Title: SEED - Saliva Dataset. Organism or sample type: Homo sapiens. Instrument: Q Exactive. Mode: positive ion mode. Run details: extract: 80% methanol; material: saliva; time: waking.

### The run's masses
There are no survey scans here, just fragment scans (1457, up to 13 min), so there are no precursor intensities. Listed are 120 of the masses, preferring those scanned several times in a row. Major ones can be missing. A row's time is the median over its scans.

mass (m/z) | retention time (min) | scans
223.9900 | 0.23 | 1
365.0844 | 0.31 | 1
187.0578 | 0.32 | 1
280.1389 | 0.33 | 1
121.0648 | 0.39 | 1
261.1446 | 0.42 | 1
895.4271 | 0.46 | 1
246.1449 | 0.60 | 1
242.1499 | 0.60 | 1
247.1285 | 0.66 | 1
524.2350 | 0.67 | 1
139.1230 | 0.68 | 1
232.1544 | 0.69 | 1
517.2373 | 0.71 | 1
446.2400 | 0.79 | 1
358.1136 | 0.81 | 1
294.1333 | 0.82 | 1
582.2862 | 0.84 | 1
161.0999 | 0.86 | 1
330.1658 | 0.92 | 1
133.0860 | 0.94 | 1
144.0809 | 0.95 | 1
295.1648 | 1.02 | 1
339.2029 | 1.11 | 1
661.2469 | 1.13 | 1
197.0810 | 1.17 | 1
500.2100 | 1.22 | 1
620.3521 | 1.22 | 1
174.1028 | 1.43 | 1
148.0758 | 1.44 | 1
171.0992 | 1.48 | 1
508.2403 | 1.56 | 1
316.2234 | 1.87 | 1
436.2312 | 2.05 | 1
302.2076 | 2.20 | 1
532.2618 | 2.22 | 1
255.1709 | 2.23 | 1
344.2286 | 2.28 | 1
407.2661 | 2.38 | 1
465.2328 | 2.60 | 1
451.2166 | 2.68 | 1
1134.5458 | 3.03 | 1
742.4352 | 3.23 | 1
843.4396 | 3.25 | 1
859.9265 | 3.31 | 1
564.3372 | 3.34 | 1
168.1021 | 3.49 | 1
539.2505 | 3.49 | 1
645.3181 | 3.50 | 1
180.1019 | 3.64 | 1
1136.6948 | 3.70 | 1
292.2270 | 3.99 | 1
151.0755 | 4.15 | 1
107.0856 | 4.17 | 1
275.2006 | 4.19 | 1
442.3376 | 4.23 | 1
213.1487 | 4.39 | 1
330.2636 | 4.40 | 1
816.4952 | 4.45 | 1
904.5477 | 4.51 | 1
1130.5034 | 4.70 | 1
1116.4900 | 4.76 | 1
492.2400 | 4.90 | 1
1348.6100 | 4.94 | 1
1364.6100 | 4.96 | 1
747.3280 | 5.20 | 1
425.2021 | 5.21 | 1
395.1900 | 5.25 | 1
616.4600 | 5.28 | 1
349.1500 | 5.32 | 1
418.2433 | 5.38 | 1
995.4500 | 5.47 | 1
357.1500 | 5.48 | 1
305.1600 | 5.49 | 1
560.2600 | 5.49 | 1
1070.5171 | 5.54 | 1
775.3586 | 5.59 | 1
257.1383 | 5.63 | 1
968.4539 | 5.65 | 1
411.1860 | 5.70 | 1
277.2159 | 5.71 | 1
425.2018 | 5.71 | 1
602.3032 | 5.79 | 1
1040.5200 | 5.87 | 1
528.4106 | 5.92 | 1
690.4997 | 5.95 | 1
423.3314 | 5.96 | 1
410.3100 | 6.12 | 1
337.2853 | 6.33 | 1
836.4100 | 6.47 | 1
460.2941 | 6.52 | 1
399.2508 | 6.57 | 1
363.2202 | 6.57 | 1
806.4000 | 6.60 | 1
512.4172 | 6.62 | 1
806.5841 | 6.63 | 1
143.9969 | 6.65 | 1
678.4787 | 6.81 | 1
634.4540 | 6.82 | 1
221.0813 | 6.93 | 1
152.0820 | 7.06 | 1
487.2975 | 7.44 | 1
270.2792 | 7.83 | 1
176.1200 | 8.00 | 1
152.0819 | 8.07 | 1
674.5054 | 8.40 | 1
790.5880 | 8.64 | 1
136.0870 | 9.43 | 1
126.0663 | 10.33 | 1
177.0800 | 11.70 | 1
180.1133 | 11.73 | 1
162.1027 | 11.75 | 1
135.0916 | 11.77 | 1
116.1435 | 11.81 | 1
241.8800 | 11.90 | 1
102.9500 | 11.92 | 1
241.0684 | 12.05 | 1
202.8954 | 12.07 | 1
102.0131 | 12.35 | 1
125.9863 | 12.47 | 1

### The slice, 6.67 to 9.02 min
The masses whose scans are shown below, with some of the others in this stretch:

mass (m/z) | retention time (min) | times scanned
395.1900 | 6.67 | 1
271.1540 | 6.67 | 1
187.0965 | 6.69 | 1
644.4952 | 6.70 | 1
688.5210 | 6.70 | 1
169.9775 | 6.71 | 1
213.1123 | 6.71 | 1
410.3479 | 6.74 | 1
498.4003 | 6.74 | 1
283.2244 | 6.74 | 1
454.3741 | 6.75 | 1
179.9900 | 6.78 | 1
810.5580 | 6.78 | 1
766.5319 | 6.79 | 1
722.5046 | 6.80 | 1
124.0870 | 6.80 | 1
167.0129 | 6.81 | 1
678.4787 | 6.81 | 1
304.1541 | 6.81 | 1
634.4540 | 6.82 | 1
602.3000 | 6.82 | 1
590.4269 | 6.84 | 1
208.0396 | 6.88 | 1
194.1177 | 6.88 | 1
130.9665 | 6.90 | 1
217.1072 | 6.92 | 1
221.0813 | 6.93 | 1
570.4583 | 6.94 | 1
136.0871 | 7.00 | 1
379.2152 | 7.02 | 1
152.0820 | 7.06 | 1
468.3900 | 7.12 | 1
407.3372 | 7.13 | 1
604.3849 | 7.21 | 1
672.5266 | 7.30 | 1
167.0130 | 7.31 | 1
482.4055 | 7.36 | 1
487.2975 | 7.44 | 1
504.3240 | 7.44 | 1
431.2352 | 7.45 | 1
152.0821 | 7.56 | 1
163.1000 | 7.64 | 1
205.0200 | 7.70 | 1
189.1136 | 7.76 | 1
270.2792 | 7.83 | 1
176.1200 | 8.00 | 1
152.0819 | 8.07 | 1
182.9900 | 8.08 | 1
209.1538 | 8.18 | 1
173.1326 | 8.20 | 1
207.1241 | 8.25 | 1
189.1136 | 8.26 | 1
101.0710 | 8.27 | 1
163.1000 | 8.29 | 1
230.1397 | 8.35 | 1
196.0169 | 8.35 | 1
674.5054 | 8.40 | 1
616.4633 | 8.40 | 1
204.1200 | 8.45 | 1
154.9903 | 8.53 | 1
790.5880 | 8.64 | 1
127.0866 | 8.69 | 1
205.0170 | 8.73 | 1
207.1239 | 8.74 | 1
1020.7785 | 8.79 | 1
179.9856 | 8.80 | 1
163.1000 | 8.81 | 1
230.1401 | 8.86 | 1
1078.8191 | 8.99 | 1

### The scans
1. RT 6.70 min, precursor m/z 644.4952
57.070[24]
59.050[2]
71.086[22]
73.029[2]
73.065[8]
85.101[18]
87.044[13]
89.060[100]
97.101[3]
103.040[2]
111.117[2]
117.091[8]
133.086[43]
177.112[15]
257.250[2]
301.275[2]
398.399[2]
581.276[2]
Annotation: [M+NH4]+ of C32H66O11; a weak lead is CCCCCCCCCCCCOCCOCCOCCOCCOCCOCCOCCOCCOCCOCCO or something close to it. Class: Organooxygen compounds.
Fragment ions: 57.070 C4H9+ | 71.086 C5H11+ | 73.065 C4H9O+ | 85.101 C6H13+ | 87.044 C4H7O2+ | 89.060 C4H9O2+ | 117.091 C6H13O2+ | 133.086 C6H13O3+ | 177.112 C8H17O4+

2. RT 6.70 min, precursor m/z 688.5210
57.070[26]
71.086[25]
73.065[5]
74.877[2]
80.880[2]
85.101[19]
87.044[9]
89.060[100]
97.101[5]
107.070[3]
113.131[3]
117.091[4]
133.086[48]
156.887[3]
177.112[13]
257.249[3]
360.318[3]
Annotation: [M+NH4]+ of C34H70O12; a weak lead is CCCCCCCCCCCCOCCOCCOCCOCCOCCOCCOCCOCCOCCOCCOCCO or something close to it. Class: Organooxygen compounds.
Fragment ions: 57.070 C4H9+ | 71.086 C5H11+ | 73.065 C4H9O+ | 85.101 C6H13+ | 87.044 C4H7O2+ | 89.060 C4H9O2+ | 97.101 C7H13+ | 133.086 C6H13O3+ | 177.112 C8H17O4+

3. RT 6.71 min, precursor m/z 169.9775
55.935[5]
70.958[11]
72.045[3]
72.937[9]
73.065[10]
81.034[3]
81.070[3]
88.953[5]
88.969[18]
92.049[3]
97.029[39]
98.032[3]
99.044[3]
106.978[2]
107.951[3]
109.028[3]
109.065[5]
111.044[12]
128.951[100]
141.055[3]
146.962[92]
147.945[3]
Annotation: Likely iron adduct ion: FeC4H6N2O2+.

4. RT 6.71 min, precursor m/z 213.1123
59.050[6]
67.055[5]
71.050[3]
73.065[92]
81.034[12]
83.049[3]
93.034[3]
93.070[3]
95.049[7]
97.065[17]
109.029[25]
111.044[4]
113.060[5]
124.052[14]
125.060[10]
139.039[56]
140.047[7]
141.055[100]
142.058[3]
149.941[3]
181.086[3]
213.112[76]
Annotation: Likely formula C11H16O4 ([M+H]+, ion C11H17O4+).
Fragment ions: 59.050 C3H7O+ | 67.055 C5H7+ | 73.065 C4H9O+ | 81.034 C5H5O+ | 95.049 C6H7O+ | 97.065 C6H9O+ | 109.029 C6H5O2+ | 111.044 C6H7O2+ | 113.060 C6H9O2+ | 124.052 C7H8O2+• | 125.060 C7H9O2+ | 139.039 C7H7O3+ | 141.055 C7H9O3+ | 213.112 C11H17O4+ precursor

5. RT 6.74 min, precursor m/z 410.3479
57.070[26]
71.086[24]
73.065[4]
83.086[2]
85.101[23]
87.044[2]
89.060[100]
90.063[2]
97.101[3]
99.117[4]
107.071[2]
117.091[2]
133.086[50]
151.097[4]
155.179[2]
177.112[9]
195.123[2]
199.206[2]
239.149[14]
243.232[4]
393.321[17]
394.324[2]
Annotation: [M+NH4]+ of C21H44O6; a weak lead is 2-[2-[2-[2-(2-undecoxyethoxy)ethoxy]ethoxy]ethoxy]ethanol, CCCCCCCCCCCOCCOCCOCCOCCOCCO or something close to it. Class: Organooxygen compounds.
Fragment ions: 57.070 C4H9+ | 71.086 C5H11+ | 85.101 C6H13+ | 99.117 C7H15+ | 239.149 C10H23O6+ | 393.321 C21H45O6+

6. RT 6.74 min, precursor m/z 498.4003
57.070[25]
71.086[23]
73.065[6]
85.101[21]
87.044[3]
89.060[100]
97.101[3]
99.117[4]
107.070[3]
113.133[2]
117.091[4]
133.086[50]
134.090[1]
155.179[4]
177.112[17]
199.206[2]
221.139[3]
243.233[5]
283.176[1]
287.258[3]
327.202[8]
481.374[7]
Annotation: [M+NH4]+ of C25H52O8; a weak lead is CCCCCCCCCCCOCCOCCOCCOCCOCCOCCOCCO or something close to it.
Fragment ions: 57.070 C4H9+ | 71.086 C5H11+ | 73.065 C4H9O+ | 85.101 C6H13+ | 89.060 C4H9O2+ | 99.117 C7H15+ | 133.086 C6H13O3+ | 177.112 C8H17O4+ | 243.233 C15H31O2+ | 327.202 C14H31O8+ | 481.374 C25H53O8+

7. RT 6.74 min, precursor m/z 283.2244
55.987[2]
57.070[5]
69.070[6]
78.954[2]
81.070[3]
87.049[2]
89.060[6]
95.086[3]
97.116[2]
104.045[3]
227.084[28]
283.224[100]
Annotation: Ion formula probably C15H32NaO3+. This ion alone may not settle the call.

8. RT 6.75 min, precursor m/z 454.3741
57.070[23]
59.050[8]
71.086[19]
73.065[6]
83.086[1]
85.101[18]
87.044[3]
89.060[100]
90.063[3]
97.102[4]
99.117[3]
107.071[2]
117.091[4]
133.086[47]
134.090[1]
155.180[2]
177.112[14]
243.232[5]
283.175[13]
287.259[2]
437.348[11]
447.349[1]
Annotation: [M+NH4]+ of C23H48O7; a weak lead is CCCCCCCCCCCOCCOCCOCCOCCOCCOCCO or something close to it.
Fragment ions: 57.070 C4H9+ | 59.050 C3H7O+ | 71.086 C5H11+ | 73.065 C4H9O+ | 85.101 C6H13+ | 89.060 C4H9O2+ | 117.091 C6H13O2+ | 133.086 C6H13O3+ | 177.112 C8H17O4+ | 243.232 C15H31O2+ | 283.175 C12H27O7+ | 437.348 C23H49O7+

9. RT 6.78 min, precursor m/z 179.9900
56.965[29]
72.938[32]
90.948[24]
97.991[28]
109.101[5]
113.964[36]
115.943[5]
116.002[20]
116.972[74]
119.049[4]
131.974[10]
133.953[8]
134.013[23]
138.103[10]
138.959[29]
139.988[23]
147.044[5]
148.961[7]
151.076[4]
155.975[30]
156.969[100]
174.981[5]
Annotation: Reads as inorganic or metal-containing ion.

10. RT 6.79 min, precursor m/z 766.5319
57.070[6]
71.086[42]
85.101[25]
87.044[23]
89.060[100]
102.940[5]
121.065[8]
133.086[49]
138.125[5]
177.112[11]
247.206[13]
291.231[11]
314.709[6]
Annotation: [M+NH4]+ of C39H72O13; a weak lead is CCCCCCCCCc1ccc(OCCOCCOCCOCCOCCOCCOCCOCCOCCOCCOCCOCCO)cc1 or something close to it. Class: Phenol ethers.
Fragment ions: 57.070 C4H9+ | 71.086 C5H11+ | 85.101 C6H13+ | 87.044 C4H7O2+ | 89.060 C4H9O2+ | 121.065 C8H9O+ | 133.086 C6H13O3+ | 177.112 C8H17O4+ | 247.206 C17H27O+ | 291.231 C19H31O2+
Chance of each structure for C39H72O13 [M+NH4]+: CCCCCCCCCc1ccc(OCCOCCOCCOCCOCCOCCOCCOCCOCCOCCOCCOCCO)cc1, p=0.34 | CCCCCCC(C)(C)c1ccc(OCCOCCOCCOCCOCCOCCOCCOCCOCCOCCOCCOCCO)cc1, p=0.10 | CCC(C)CCC(CC)c1ccc(OCCOCCOCCOCCOCCOCCOCCOCCOCCOCCOCCOCCO)cc1, p=0.06 | CCCCC(CCCC)c1ccc(OCCOCCOCCOCCOCCOCCOCCOCCOCCOCCOCCOCCO)cc1, p=0.03 | not listed, p=0.47

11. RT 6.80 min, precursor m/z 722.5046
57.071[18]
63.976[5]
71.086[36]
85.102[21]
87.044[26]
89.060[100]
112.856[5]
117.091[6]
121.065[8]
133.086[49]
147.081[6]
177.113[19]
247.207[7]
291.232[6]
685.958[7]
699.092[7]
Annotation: [M+NH4]+ of C37H68O12; a weak lead is CCCCCCCCCc1ccc(OCCOCCOCCOCCOCCOCCOCCOCCOCCOCCOCCO)cc1 or something close to it.
Fragment ions: 57.071 C4H9+ | 71.086 C5H11+ | 85.102 C6H13+ | 87.044 C4H7O2+ | 89.060 C4H9O2+ | 117.091 C6H13O2+ | 121.065 C8H9O+ | 133.086 C6H13O3+ | 147.081 C10H11O+ | 177.113 C8H17O4+ | 247.207 C17H27O+ | 291.232 C19H31O2+
Chance of each structure for C37H68O12 [M+NH4]+: CCCCCCCCCc1ccc(OCCOCCOCCOCCOCCOCCOCCOCCOCCOCCOCCO)cc1, p=0.37 | CCCCCCC(C)(C)c1ccc(OCCOCCOCCOCCOCCOCCOCCOCCOCCOCCOCCO)cc1, p=0.11 | CCC(C)CCC(CC)c1ccc(OCCOCCOCCOCCOCCOCCOCCOCCOCCOCCOCCO)cc1, p=0.06 | not listed, p=0.46

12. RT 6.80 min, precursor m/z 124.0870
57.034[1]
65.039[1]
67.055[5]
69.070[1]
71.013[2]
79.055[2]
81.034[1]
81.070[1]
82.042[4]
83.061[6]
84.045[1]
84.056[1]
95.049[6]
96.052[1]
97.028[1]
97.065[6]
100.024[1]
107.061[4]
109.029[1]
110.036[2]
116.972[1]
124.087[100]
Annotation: Ion formula C6H10N3+; adduct and structure open.

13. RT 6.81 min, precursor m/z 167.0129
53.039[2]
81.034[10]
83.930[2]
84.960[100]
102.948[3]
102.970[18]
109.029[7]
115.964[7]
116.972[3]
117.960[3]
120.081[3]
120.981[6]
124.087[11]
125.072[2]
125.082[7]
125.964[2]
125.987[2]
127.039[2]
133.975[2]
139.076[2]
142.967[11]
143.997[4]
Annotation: Reads as inorganic or metal-containing ion.

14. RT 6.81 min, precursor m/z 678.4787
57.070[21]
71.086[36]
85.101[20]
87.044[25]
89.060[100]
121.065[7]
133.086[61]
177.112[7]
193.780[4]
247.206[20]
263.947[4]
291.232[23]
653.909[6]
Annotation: Likely formula C35H64O11 ([M+NH4]+, ion C35H68NO11+).
Fragment ions: 57.070 C4H9+ | 71.086 C5H11+ | 85.101 C6H13+ | 87.044 C4H7O2+ | 89.060 C4H9O2+ | 121.065 C8H9O+ | 133.086 C6H13O3+ | 177.112 C8H17O4+ | 247.206 C17H27O+ | 291.232 C19H31O2+
Chance of each structure for C35H64O11 [M+NH4]+: CCCCCCCCCc1ccc(OCCOCCOCCOCCOCCOCCOCCOCCOCCOCCO)cc1, p=0.29 | CCCCCCC(C)(C)c1ccc(OCCOCCOCCOCCOCCOCCOCCOCCOCCOCCO)cc1, p=0.14 | CC(C)C(C)CC(C)(C)c1ccc(OCCOCCOCCOCCOCCOCCOCCOCCOCCOCCO)cc1, p=0.06 | CC(C)CCCCCCc1ccc(OCCOCCOCCOCCOCCOCCOCCOCCOCCOCCO)cc1, p=0.03 | not listed, p=0.48

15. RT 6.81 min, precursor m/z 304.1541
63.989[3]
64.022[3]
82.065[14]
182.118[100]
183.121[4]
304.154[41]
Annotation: Likely Cocaine, COC(=O)C1C(OC(=O)c2ccccc2)CC2CCC1N2C (C17H21NO4, [M+H]+).
Fragment ions: 82.065 C5H8N+ | 182.118 C10H16NO2+ (piece *C1CC2CCC(C1C(=O)OC)N2C) | 304.154 C17H22NO4+ precursor
Chance of each structure for C17H21NO4 [M+H]+: Cocaine, COC(=O)C1C(OC(=O)c2ccccc2)CC2CCC1N2C, p=0.78 | COC(=O)C1(OC(=O)c2ccccc2)CC2CCC(C1)N2C, p=0.04 | not listed, p=0.18

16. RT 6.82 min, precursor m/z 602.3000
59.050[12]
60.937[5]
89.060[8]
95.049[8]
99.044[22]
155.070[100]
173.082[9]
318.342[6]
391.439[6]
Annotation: Likely formula C25H44O15 ([M+NH4]+, ion C25H48NO15+).
Fragment ions: 59.050 C3H7O+ | 89.060 C4H9O2+ | 95.049 C6H7O+ | 99.044 C5H7O2+ | 155.070 C8H11O3+ | 173.082 C8H13O4+

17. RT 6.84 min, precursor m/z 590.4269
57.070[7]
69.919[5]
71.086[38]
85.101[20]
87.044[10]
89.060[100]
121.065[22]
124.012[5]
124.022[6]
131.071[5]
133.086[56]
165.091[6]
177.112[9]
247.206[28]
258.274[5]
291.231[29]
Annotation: [M+NH4]+ of C31H56O9; a weak lead is CCCCCCCCCc1ccc(OCCOCCOCCOCCOCCOCCOCCOCCO)cc1 or something close to it.
Fragment ions: 57.070 C4H9+ | 71.086 C5H11+ | 85.101 C6H13+ | 87.044 C4H7O2+ | 121.065 C8H9O+ | 131.071 C6H11O3+ | 165.091 C10H13O2+ | 247.206 C17H27O+ | 291.231 C19H31O2+
Chance of each structure for C31H56O9 [M+NH4]+: CCCCCCCCCc1ccc(OCCOCCOCCOCCOCCOCCOCCOCCO)cc1, p=0.42 | CCCCCCC(C)(C)c1ccc(OCCOCCOCCOCCOCCOCCOCCOCCO)cc1, p=0.07 | CCC(C)CCC(CC)c1ccc(OCCOCCOCCOCCOCCOCCOCCOCCO)cc1, p=0.03 | not listed, p=0.48

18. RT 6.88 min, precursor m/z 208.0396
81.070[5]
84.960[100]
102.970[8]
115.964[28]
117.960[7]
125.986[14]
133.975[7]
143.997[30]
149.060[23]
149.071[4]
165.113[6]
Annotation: Likely calcium adduct ion: CaC7H10N3O2+.

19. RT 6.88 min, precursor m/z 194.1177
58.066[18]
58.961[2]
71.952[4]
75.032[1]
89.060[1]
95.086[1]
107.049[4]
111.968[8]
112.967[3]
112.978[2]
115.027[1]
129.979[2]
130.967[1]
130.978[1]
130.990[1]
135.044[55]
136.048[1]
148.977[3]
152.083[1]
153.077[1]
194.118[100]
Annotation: Tentatively (4-carboxyphenyl)methyl-trimethylazanium, C[N+](C)(C)Cc1ccc(C(=O)O)cc1 (C11H16NO2, [M]+).
Fragment ions: 58.066 C3H8N+ | 107.049 C7H7O+ | 135.044 C8H7O2+ | 194.118 C11H16NO2+ precursor
Chance of each structure for C11H16NO2 [M]+: (4-carboxyphenyl)methyl-trimethylazanium, C[N+](C)(C)Cc1ccc(C(=O)O)cc1, p=0.52 | not listed, p=0.48

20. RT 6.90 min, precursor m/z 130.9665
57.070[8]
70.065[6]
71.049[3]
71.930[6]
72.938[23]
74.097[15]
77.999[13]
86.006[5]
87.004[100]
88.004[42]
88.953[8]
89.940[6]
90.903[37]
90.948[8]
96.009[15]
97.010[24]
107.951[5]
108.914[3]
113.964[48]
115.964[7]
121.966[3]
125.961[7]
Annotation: Reads as inorganic or metal-containing ion.

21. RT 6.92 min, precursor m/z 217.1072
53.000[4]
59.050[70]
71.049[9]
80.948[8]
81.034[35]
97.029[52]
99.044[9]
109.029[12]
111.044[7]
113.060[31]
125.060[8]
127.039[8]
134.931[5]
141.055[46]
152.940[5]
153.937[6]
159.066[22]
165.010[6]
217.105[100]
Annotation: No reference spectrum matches. No formula scored well. Neutral losses: C6H10O4 to 71.049. Fragments with one fitting formula: 159.066 C7H11O4+, 141.055 C7H9O3+, 125.060 C7H9O2+, 113.060 C6H9O2+, 111.044 C6H7O2+, 99.044 C5H7O2+, 97.029 C5H5O2+, 81.034 C5H5O+, 71.049 C4H7O+, 59.050 C3H7O+.

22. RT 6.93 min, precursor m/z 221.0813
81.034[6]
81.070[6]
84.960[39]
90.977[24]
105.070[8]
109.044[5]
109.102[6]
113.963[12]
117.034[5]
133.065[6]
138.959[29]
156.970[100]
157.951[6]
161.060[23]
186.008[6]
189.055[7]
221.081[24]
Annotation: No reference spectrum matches. No formula scored well. Neutral losses: C2H4O2 to 161.060. Fragments with one fitting formula: 105.070 C8H9+, 81.070 C6H9+, 81.034 C5H5O+.

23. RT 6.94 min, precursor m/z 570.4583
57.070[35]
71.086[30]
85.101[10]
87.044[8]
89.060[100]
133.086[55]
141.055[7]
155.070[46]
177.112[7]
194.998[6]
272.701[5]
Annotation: [M+NH4]+ of C29H60O9; a weak lead is CCCCCCCCCCCCCOCCOCCOCCOCCOCCOCCOCCOCCO or something close to it.
Fragment ions: 57.070 C4H9+ | 71.086 C5H11+ | 85.101 C6H13+ | 87.044 C4H7O2+ | 89.060 C4H9O2+ | 133.086 C6H13O3+ | 141.055 C7H9O3+ | 155.070 C8H11O3+ | 177.112 C8H17O4+

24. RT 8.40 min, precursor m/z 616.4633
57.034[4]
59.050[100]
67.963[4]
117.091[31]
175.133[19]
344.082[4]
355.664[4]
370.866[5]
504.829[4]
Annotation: Likely PPG (10), CC(O)COC(C)COC(C)COC(C)COC(C)COC(C)COC(C)COC(C)COC(C)COC(C)CO (C30H62O11, [M+NH4]+).
Fragment ions: 59.050 C3H7O+ | 117.091 C6H13O2+ | 175.133 C9H19O3+
Chance of each structure for C30H62O11 [M+NH4]+: PPG (10), CC(O)COC(C)COC(C)COC(C)COC(C)COC(C)COC(C)COC(C)COC(C)COC(C)CO, p=0.80 | CC(O)COC(C)COC(C)COC(C)COC(C)COCC(C)OCC(C)OCC(C)OCC(C)OCC(C)O, p=0.06 | not listed, p=0.14

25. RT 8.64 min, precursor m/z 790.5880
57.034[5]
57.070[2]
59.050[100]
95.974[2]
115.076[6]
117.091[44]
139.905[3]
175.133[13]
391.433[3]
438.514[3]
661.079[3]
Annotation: [M+NH4]+ of C39H80O14; a weak lead is CC(O)COC(C)COC(C)COC(C)COC(C)COC(C)COC(C)COC(C)COC(C)COC(C)COC(C)COC(C)COC(C)CO or something close to it. Class: Organooxygen compounds.
Fragment ions: 57.034 C3H5O+ | 59.050 C3H7O+ | 115.076 C6H11O2+ | 117.091 C6H13O2+ | 175.133 C9H19O3+
Chance of each structure for C39H80O14 [M+NH4]+: CC(O)COC(C)COC(C)COC(C)COC(C)COC(C)COC(C)COC(C)COC(C)COC(C)COC(C)COC(C)COC(C)CO, p=0.45 | not listed, p=0.55

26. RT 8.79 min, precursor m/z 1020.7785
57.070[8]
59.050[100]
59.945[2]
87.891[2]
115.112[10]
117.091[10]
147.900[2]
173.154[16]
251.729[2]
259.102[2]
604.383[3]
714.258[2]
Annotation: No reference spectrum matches. No formula scored well. Fragments with one fitting formula: 173.154 C10H21O2+, 117.091 C6H13O2+, 115.112 C7H15O+, 59.050 C3H7O+, 57.070 C4H9+.

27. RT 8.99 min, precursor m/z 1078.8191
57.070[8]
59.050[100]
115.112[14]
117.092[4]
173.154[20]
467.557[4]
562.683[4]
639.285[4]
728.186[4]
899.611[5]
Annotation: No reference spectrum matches. No formula scored well. Fragments with one fitting formula: 173.154 C10H21O2+, 115.112 C7H15O+, 59.050 C3H7O+, 57.070 C4H9+.

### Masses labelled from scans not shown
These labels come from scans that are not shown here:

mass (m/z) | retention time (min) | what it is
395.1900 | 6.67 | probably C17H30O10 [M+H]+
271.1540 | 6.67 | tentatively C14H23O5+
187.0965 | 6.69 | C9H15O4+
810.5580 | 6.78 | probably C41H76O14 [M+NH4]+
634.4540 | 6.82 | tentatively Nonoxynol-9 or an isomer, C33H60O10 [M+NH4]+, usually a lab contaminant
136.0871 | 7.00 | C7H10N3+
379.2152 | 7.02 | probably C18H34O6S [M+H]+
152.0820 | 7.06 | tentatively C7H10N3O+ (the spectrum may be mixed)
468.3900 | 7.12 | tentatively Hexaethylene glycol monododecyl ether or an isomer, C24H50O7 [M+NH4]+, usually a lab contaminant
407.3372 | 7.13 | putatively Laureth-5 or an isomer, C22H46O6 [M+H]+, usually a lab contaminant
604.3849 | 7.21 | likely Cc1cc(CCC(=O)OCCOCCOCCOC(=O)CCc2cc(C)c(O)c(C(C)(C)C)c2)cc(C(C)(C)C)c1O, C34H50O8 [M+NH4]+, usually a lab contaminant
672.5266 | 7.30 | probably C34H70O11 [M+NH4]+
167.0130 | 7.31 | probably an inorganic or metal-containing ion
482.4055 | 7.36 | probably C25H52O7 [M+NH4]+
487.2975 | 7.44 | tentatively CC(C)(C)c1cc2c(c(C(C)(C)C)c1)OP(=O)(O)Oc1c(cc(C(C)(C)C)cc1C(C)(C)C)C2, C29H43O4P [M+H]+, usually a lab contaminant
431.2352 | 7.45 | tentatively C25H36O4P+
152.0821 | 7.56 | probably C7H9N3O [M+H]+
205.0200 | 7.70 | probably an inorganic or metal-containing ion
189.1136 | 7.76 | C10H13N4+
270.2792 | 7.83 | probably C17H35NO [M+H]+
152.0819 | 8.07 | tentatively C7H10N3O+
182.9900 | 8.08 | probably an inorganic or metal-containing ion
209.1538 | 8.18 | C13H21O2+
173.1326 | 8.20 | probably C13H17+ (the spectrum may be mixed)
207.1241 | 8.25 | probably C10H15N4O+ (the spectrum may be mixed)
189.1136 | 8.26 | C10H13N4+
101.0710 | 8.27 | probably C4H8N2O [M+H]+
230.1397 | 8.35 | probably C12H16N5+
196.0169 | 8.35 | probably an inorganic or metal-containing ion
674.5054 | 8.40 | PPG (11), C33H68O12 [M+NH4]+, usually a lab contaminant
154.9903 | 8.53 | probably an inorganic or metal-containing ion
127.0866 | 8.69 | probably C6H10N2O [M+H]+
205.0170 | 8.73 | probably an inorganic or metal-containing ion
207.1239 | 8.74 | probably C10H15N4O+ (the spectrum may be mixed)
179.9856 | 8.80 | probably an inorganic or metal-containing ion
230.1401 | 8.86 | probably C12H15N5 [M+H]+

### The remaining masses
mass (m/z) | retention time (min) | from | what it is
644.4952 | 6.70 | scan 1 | tentatively CCCCCCCCCCCCOCCOCCOCCOCCOCCOCCOCCOCCOCCOCCO or an isomer, C32H66O11 [M+NH4]+, usually a lab contaminant
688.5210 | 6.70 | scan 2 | tentatively CCCCCCCCCCCCOCCOCCOCCOCCOCCOCCOCCOCCOCCOCCOCCO or an isomer, C34H70O12 [M+NH4]+, usually a lab contaminant
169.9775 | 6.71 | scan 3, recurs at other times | probably an iron adduct ion (perhaps background, or a peak's tail)
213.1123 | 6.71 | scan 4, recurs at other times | probably C11H16O4 [M+H]+ (perhaps background, or a peak's tail)
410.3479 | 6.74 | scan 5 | tentatively 2-[2-[2-[2-(2-undecoxyethoxy)ethoxy]ethoxy]ethoxy]ethanol or an isomer, C21H44O6 [M+NH4]+, usually a lab contaminant
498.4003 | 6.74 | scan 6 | tentatively CCCCCCCCCCCOCCOCCOCCOCCOCCOCCOCCO or an isomer, C25H52O8 [M+NH4]+, usually a lab contaminant
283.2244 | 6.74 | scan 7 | tentatively C15H32NaO3+
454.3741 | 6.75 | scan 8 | tentatively CCCCCCCCCCCOCCOCCOCCOCCOCCOCCO or an isomer, C23H48O7 [M+NH4]+, usually a lab contaminant
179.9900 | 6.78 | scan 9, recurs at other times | probably an inorganic or metal-containing ion (perhaps background, or a peak's tail)
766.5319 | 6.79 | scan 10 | tentatively CCCCCCCCCc1ccc(OCCOCCOCCOCCOCCOCCOCCOCCOCCOCCOCCOCCO)cc1 or an isomer, C39H72O13 [M+NH4]+, usually a lab contaminant
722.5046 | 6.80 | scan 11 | tentatively CCCCCCCCCc1ccc(OCCOCCOCCOCCOCCOCCOCCOCCOCCOCCOCCO)cc1 or an isomer, C37H68O12 [M+NH4]+, usually a lab contaminant
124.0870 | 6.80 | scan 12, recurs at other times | probably C6H10N3+ (perhaps background, or a peak's tail)
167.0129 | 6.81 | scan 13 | probably an inorganic or metal-containing ion
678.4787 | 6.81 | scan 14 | probably C35H64O11 [M+NH4]+
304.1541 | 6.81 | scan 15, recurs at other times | likely Cocaine, C17H21NO4 [M+H]+ (perhaps background, or a peak's tail)
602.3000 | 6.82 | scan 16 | probably C25H44O15 [M+NH4]+
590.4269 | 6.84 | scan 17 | tentatively CCCCCCCCCc1ccc(OCCOCCOCCOCCOCCOCCOCCOCCO)cc1 or an isomer, C31H56O9 [M+NH4]+, usually a lab contaminant
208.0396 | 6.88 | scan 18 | probably a calcium adduct ion
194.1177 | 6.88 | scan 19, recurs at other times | tentatively (4-carboxyphenyl)methyl-trimethylazanium, C11H16NO2 [M]+, usually a lab contaminant (perhaps background, or a peak's tail)
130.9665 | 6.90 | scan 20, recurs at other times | probably an inorganic or metal-containing ion (perhaps background, or a peak's tail)
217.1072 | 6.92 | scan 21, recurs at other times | unknown (perhaps background, or a peak's tail)
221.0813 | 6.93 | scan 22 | unknown
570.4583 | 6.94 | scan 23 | tentatively CCCCCCCCCCCCCOCCOCCOCCOCCOCCOCCOCCOCCO or an isomer, C29H60O9 [M+NH4]+, usually a lab contaminant
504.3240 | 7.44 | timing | probably [M+NH4]+ of the molecule that gives 487.2975 (C29H43O4P), usually a lab contaminant
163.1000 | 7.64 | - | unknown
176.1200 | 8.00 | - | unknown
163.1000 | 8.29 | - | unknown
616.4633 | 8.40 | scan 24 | likely PPG (10), C30H62O11 [M+NH4]+, usually a lab contaminant
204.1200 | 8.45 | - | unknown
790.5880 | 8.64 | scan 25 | tentatively CC(O)COC(C)COC(C)COC(C)COC(C)COC(C)COC(C)COC(C)COC(C)COC(C)COC(C)COC(C)COC(C)CO or an isomer, C39H80O14 [M+NH4]+, usually a lab contaminant
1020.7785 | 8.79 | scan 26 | unknown
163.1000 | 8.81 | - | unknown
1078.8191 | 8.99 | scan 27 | unknown

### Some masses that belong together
- At 7.44 min, 2 masses probably come from one molecule, tentatively CC(C)(C)c1cc2c(c(C(C)(C)C)c1)OP(=O)(O)Oc1c(cc(C(C)(C)C)cc1C(C)(C)C)C2 (C29H43O4P), usually a lab contaminant: 487.2975 [M+H]+ and 504.3240 [M+NH4]+.